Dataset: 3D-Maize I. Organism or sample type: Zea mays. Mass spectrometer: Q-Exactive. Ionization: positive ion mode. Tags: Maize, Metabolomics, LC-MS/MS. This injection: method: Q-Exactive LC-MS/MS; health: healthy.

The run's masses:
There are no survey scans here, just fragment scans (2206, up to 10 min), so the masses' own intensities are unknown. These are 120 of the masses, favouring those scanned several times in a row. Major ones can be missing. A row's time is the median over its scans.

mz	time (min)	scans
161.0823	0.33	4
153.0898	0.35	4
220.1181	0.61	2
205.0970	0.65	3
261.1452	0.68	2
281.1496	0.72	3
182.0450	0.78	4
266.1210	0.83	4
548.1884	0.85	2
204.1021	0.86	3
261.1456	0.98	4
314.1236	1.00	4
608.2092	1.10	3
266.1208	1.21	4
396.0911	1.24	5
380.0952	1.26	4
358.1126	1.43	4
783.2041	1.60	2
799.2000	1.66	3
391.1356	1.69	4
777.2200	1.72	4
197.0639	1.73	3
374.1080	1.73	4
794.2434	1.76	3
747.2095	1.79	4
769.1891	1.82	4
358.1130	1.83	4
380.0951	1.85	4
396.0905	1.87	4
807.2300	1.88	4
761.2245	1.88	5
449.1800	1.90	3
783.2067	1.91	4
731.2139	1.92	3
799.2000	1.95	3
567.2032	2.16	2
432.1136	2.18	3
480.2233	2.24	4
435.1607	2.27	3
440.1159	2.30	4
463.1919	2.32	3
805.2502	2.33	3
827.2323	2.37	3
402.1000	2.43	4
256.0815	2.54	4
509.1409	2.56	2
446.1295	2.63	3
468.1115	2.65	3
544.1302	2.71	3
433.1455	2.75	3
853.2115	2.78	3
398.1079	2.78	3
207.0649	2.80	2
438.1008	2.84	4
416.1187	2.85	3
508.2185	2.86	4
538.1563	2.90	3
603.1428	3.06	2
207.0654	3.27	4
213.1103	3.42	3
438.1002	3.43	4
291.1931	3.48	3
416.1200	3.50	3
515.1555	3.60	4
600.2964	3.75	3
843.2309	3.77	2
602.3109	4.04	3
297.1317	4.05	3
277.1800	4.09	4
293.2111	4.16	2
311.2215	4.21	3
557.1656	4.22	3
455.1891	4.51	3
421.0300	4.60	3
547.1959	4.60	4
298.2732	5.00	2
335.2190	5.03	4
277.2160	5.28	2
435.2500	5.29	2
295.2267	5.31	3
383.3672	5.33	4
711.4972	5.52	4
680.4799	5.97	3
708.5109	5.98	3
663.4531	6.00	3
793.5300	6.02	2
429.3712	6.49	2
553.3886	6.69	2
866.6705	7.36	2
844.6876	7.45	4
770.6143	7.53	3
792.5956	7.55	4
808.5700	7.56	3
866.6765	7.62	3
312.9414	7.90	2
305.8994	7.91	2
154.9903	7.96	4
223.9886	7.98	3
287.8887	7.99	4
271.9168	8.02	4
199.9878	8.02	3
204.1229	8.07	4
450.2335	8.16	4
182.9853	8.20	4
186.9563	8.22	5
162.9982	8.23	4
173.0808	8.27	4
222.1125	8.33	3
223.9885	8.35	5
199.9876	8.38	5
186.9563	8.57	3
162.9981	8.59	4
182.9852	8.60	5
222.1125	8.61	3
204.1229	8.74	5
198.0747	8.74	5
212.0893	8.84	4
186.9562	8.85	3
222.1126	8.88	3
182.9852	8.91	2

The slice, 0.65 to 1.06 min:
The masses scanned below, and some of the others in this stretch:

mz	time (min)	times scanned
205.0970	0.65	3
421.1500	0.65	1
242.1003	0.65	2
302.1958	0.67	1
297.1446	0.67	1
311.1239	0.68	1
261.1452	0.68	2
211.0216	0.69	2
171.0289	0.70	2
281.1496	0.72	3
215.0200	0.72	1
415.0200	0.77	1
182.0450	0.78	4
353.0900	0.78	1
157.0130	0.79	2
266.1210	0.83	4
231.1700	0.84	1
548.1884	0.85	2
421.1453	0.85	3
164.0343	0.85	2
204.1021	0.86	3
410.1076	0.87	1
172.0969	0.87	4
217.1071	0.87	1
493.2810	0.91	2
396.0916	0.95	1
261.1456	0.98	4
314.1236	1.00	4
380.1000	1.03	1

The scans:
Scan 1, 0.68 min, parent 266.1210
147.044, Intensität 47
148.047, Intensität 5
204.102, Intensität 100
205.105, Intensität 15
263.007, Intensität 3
C14H20NO2S+; most likely C14H20NO2S as [M]+. No structure assigned. (p = 0.87).
Candidates for C14H20NO2S [M]+, with the chance of each: C[S+](C)CCCNC(=O)C=Cc1ccc(O)cc1 (in silico) 0.24; none of these 0.76
Peak assignments: 204.102 C12H14NO2+ (C2H6S lost); 147.044 C9H7O2+

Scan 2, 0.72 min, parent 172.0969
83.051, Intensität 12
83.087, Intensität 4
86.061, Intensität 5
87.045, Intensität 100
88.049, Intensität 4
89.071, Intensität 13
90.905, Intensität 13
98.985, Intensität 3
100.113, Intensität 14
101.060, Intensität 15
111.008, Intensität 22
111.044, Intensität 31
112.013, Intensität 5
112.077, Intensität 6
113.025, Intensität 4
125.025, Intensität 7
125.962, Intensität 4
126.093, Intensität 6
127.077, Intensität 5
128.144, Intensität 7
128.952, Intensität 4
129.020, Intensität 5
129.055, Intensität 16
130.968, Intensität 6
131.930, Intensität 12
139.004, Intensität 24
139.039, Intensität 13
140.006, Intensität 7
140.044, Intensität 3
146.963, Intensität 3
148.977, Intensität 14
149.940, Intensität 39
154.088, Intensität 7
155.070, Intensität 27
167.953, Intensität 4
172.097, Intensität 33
Composition C8H14NO3+; not identified further. A better scan would help confirm this. (p = 0.97).
Peak assignments: 172.097 precursor; 155.070 C8H11O3+ (NH3 lost); 129.055 C6H9O3+ (C2H5N lost); 113.025 C5H5O3+ (C3H9N lost); 111.044 C6H7O2+ (C2H7NO lost); 101.060 C5H9O2+ (C3H5NO lost); 100.113 C6H14N+ (C2O3 lost); 87.045 C4H7O2+ (C4H7NO lost); 86.061 C4H8NO+ (C4H6O2 lost)

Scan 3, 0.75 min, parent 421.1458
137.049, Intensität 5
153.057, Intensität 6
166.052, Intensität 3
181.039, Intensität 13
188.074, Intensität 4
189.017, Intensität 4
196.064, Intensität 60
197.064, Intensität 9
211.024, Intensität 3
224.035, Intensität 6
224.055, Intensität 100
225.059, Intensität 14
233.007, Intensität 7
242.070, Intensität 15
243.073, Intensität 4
Likely COc1ccc2c(c1OC)OC(OC1OC(CO)C(O)C(O)C1O)C(=O)N2O or a close isomer (C16H21NO11, [M+NH4]+). (p = 0.72). Likely class: Organooxygen compounds.
Peak assignments: 242.070 C13H10N2O3+•; 224.055 C10H10NO5+; 196.064 C12H8N2O+•

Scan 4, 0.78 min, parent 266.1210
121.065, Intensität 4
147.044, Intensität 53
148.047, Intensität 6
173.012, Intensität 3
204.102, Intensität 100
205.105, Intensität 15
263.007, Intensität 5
C14H20NO2S+; most likely C14H20NO2S as [M]+. No structure assigned. (p = 0.86).
Candidates for C14H20NO2S [M]+, with the chance of each: C[S+](C)CCCNC(=O)C=Cc1ccc(O)cc1 (in silico) 0.24; none of these 0.76
Peak assignments: 204.102 C12H14NO2+ (C2H6S lost); 147.044 C9H7O2+; 121.065 C8H9O+

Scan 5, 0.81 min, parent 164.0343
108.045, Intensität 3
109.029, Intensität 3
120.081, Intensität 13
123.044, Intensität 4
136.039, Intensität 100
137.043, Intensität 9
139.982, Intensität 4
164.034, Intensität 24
Composition C8H6NO3+; not identified further. (p = 0.99).
Candidates for C8H5NO3 [M+H]+, with the chance of each: 6-hydroxy-1,3-benzoxazole-2-carbaldehyde, O=Cc1nc2ccc(O)cc2o1 0.13; 5-hydroxy-1,3-benzoxazole-2-carbaldehyde, O=Cc1nc2cc(O)ccc2o1 0.12; none of these 0.75
Peak assignments: 164.034 precursor; 136.039 C7H6NO2+ (CO lost)

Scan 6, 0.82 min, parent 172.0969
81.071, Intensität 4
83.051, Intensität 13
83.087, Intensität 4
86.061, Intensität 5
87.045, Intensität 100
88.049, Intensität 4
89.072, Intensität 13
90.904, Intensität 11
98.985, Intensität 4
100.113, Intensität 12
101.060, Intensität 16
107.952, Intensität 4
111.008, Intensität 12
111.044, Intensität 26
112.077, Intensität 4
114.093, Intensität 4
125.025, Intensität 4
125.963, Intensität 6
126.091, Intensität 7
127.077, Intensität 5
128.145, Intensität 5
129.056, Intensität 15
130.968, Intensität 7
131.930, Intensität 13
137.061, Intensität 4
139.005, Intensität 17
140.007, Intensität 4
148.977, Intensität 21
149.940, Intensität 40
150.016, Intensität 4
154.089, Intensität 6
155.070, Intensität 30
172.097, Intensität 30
Composition C8H14NO3+; not identified further. A better scan would help confirm this. (p = 0.97).
Peak assignments: 172.097 precursor; 155.070 C8H11O3+ (NH3 lost); 126.091 C7H12NO+ (CH2O2 lost); 111.044 C6H7O2+ (C2H7NO lost); 101.060 C5H9O2+ (C3H5NO lost); 100.113 C6H14N+ (C2O3 lost); 87.045 C4H7O2+ (C4H7NO lost); 81.071 C6H9+ (C2H5NO3 lost)

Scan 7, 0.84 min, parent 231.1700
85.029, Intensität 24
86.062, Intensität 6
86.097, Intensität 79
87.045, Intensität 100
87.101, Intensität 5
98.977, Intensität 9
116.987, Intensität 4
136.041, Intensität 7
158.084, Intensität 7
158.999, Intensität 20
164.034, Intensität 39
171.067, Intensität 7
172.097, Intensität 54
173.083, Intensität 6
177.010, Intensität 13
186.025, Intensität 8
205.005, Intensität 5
C11H23N2O3+; most likely C11H22N2O3 as [M+H]+. No structure assigned. (p = 0.84). Likely class: Carboxylic acids and derivatives.
Peak assignments: 172.097 C8H14NO3+ (C3H9N lost); 87.045 C4H7O2+; 86.097 C5H12N+; 85.029 C4H5O2+

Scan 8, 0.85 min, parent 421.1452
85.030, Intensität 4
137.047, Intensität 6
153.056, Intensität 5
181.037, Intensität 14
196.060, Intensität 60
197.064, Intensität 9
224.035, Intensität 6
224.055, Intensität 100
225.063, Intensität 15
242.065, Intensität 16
Likely COc1ccc2c(c1OC)OC(OC1OC(CO)C(O)C(O)C1O)C(=O)N2O or a close isomer (C16H21NO11, [M+NH4]+). (p = 0.72). Likely class: Organooxygen compounds.
Peak assignments: 225.063 C10H11NO5+•; 224.055 C10H10NO5+; 196.060 C9H10NO4+; 181.037 C8H7NO4+•

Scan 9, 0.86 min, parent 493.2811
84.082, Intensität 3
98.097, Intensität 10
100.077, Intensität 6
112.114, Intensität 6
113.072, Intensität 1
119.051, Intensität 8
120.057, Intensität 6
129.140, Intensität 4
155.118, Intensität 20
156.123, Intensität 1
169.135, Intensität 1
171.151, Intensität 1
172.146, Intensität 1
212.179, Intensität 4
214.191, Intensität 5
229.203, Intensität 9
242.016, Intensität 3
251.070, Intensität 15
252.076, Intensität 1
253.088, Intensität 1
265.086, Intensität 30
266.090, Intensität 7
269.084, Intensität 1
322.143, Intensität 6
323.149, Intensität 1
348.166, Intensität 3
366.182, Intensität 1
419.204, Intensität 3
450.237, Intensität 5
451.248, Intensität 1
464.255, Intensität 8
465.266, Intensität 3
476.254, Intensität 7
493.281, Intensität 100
[M+H]+ of C28H36N4O4; a weak lead is O=C1C2c3cc(ccc3OC2c2ccc(O)cc2)C2CC(O)=NCCCN1CCCCNCCCN2 or something close to it. (p = 0.52). Likely class: 2-arylbenzofuran flavonoids.
Candidates for C28H36N4O4 [M+H]+, with the chance of each: O=C1C2c3cc(ccc3OC2c2ccc(O)cc2)C2CC(O)=NCCCN1CCCCNCCCN2 0.35; O=C1CC2NCCCNCCCCN(CCCN1)C(=O)C=Cc1ccc(O)c(c1)Oc1ccc2cc1 0.12; O=C1CC2NCCCNCCCCN(CCCN1)C(=O)C1c3c(cccc32)OC1c1ccc(O)cc1 0.11; O=C1CC2NCCCCNCCCN(CCCN1)C(=O)C1c3cc2ccc3OC1c1ccc(O)cc1 0.06; none of these 0.36
Peak assignments: 493.281 precursor; 476.254 C28H34N3O4+ (NH3 lost); 465.266 C27H35N3O4+•; 464.255 C27H34N3O4+ (CH3N lost); 322.143 C18H18N4O2+•; 251.070 C16H11O3+; 229.203 C11H25N4O+; 214.191 C11H24N3O+; 155.118 C8H15N2O+; 120.057 C8H8O+•; 98.097 C6H12N+; 84.082 C5H10N+

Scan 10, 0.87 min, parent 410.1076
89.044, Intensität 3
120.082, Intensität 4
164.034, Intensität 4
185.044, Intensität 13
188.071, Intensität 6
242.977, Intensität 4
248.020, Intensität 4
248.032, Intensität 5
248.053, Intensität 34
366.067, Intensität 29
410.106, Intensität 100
C16H21NNaO10+; most likely C16H21NO10 as [M+Na]+. No structure assigned. A better scan would help confirm this. (p = 0.84).
Candidates for C16H21NO10 [M+Na]+, with the chance of each: COc1ccc2c(c1OC)OC(OC1OC(CO)C(O)C(O)C1O)C(=O)N2 0.34; CON1C(=O)C(OC2OC(CO)C(O)C(O)C2O)Oc2cc(CO)ccc21 0.03; none of these 0.63
Peak assignments: 410.106 precursor; 248.053 C10H11NNaO5+; 188.071 C11H10NO2+; 185.044 C6H10NaO5+; 164.034 C8H6NO3+; 120.082 C8H10N+

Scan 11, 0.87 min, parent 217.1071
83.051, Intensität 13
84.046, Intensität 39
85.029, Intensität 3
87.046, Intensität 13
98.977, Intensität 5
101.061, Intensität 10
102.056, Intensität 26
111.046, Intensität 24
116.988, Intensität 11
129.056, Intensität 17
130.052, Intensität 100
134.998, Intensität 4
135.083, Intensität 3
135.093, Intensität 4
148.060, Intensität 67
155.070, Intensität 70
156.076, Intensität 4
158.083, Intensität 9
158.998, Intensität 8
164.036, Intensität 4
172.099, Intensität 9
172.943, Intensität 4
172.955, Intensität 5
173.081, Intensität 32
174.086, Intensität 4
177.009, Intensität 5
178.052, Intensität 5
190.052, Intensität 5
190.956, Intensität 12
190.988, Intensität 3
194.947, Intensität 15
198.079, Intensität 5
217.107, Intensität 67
Ion formula probably C10H17O5+. A better scan would help confirm this. Much of the strong signal is not assigned to this ion.

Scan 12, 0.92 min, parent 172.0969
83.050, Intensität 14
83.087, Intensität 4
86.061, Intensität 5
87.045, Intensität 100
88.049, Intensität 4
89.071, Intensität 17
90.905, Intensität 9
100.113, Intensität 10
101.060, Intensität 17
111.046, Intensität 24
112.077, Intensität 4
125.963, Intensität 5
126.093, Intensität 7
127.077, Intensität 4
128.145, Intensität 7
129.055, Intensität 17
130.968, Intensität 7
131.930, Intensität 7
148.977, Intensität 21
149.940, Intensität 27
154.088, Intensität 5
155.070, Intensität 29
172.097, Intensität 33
Ion formula probably C8H14NO3+. May be an in-source fragment. (p = 0.80).
Peak assignments: 172.097 precursor; 155.070 C8H11O3+ (NH3 lost); 129.055 C6H9O3+ (C2H5N lost); 101.060 C5H9O2+ (C3H5NO lost); 100.113 C6H14N+ (C2O3 lost); 87.045 C4H7O2+ (C4H7NO lost); 86.061 C4H8NO+ (C4H6O2 lost); 83.050 C5H7O+ (C3H7NO2 lost)

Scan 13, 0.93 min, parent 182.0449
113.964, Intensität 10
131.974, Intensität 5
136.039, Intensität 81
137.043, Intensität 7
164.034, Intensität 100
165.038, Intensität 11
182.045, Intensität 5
Level 3: C8H7NO4 | [M+H]+ | DIBOA or isomer | c1ccc2c(c1)OC(O)C(=O)N2O. Belongs to Organoheterocyclic compounds > Benzoxazines.
Peak assignments: 182.045 precursor; 164.034 C8H6NO3+ (H2O lost); 136.039 C7H6NO2+ (CH2O2 lost)

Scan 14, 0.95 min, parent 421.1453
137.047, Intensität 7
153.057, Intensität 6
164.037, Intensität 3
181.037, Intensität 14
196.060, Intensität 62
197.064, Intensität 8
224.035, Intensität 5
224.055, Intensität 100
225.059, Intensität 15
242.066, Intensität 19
Likely COc1ccc2c(c1OC)OC(OC1OC(CO)C(O)C(O)C1O)C(=O)N2O or a close isomer (C16H21NO11, [M+NH4]+). (p = 0.72). Likely class: Organooxygen compounds.
Peak assignments: 242.066 C10H12NO6+; 224.055 C10H10NO5+; 196.060 C9H10NO4+; 181.037 C8H7NO4+•

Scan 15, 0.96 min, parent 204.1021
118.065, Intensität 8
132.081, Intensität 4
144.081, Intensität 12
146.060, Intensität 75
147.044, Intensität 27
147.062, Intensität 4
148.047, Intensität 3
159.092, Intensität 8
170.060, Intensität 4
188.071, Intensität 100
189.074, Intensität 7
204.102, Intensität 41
Composition C12H14NO2+; not identified further. (p = 1.00).
Peak assignments: 204.102 precursor; 188.071 C11H10NO2+ (CH4 lost); 170.060 C11H8NO+; 147.044 C9H7O2+ (C3H7N lost); 146.060 C9H8NO+ (C3H6O lost); 144.081 C10H10N+ (C2H4O2 lost); 132.081 C9H10N+ (C3H4O2 lost); 118.065 C8H8N+ (C4H6O2 lost)

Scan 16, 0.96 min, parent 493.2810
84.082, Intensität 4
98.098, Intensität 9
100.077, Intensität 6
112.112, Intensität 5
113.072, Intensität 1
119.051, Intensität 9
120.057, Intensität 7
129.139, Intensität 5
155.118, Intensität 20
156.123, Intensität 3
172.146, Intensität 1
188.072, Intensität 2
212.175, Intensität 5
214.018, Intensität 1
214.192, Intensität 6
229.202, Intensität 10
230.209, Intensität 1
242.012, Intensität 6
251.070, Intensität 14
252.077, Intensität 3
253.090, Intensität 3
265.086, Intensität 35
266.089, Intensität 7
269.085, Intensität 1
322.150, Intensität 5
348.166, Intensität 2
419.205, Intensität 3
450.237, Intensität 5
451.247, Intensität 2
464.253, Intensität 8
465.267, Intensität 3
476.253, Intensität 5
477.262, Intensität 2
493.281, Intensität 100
[M+H]+ of C28H36N4O4; a weak lead is O=C1C2c3cc(ccc3OC2c2ccc(O)cc2)C2CC(O)=NCCCN1CCCCNCCCN2 or something close to it. (p = 0.51). Likely class: 2-arylbenzofuran flavonoids. A better scan would help confirm this.
Candidates for C28H36N4O4 [M+H]+, with the chance of each: O=C1C2c3cc(ccc3OC2c2ccc(O)cc2)C2CC(O)=NCCCN1CCCCNCCCN2 0.30; O=C1CC2NCCCCNCCCN(CCCN1)C(=O)C1c3cc2ccc3OC1c1ccc(O)cc1 0.07; O=C1CC2NCCCNCCCCN(CCCN1)C(=O)C=Cc1ccc(O)c(c1)Oc1ccc2cc1 0.06; O=C1CC2NCCCNCCCCN(CCCN1)C(=O)C1c3c(cccc32)OC1c1ccc(O)cc1 0.05; none of these 0.52
Peak assignments: 493.281 precursor; 252.077 C14H10N3O2+; 251.070 C14H9N3O2+•; 229.202 C11H25N4O+; 214.192 C11H24N3O+; 188.072 C11H10NO2+; 155.118 C8H15N2O+; 129.139 C7H17N2+; 120.057 C8H8O+•; 112.112 C7H14N+

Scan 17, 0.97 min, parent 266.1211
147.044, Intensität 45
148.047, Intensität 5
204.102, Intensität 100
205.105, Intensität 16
C14H20NO2S+; most likely C14H20NO2S as [M]+. No structure assigned. (p = 0.87).
Candidates for C14H20NO2S [M]+, with the chance of each: C[S+](C)CCCNC(=O)C=Cc1ccc(O)cc1 (in silico) 0.24; none of these 0.76
Peak assignments: 204.102 C12H14NO2+ (C2H6S lost); 147.044 C9H7O2+

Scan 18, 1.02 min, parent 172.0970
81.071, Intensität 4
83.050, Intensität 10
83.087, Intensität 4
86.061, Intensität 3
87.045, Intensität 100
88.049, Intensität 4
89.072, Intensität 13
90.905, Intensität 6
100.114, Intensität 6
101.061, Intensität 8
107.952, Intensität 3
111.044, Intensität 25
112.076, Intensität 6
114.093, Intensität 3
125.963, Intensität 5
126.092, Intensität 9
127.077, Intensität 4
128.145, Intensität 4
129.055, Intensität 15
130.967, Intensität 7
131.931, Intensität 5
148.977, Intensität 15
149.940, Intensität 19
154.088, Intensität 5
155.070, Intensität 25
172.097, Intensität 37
Ion formula probably C8H14NO3+. (p = 0.80).
Peak assignments: 172.097 precursor; 155.070 C8H11O3+ (NH3 lost); 129.055 C6H9O3+ (C2H5N lost); 126.092 C7H12NO+ (CH2O2 lost); 112.076 C6H10NO+ (C2H4O2 lost); 111.044 C6H7O2+ (C2H7NO lost); 87.045 C4H7O2+ (C4H7NO lost); 83.050 C5H7O+ (C3H7NO2 lost)

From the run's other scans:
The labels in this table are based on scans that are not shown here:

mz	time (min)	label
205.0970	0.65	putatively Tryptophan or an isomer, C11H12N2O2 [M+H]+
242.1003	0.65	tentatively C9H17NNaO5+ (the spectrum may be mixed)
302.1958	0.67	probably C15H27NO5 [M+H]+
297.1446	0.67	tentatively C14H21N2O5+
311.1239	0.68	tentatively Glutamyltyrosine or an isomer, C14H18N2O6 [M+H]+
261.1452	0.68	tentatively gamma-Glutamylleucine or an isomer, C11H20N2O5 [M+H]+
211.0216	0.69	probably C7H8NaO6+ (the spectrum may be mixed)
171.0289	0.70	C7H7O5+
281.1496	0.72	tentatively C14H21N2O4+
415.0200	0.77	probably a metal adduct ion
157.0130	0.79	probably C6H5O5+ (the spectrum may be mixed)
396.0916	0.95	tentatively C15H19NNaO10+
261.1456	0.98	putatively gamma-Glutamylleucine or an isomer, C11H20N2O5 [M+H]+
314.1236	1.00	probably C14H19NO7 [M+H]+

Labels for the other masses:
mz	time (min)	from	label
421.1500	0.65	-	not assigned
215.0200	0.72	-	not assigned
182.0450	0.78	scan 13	tentatively DIBOA or an isomer, C8H7NO4 [M+H]+
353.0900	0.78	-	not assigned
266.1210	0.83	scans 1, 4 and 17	probably C14H20NO2S [M]+
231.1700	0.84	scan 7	probably C11H22N2O3 [M+H]+
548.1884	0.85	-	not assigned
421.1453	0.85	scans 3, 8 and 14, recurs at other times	likely COc1ccc2c(c1OC)OC(OC1OC(CO)C(O)C(O)C1O)C(=O)N2O or an isomer, C16H21NO11 [M+NH4]+ (perhaps background, or a peak's tail)
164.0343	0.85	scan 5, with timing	probably [M+H-H2O]+ of the molecule that gives 182.0450 (tentatively DIBOA or an isomer)
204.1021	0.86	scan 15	C12H14NO2+
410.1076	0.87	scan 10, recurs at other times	probably C16H21NO10 [M+Na]+ (perhaps background, or a peak's tail)
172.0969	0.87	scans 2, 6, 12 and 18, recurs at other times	probably C8H14NO3+ (perhaps background, or a peak's tail)
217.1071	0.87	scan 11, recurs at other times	tentatively C10H17O5+ (the spectrum may be mixed) (perhaps background, or a peak's tail)
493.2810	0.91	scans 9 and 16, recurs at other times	tentatively O=C1C2c3cc(ccc3OC2c2ccc(O)cc2)C2CC(O)=NCCCN1CCCCNCCCN2 or an isomer, C28H36N4O4 [M+H]+ (perhaps background, or a peak's tail)
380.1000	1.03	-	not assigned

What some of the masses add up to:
- At 0.78 min, 2 masses probably come from one molecule, tentatively DIBOA or an isomer (C8H7NO4): 182.0450 [M+H]+ and 164.0343 [M+H-H2O]+.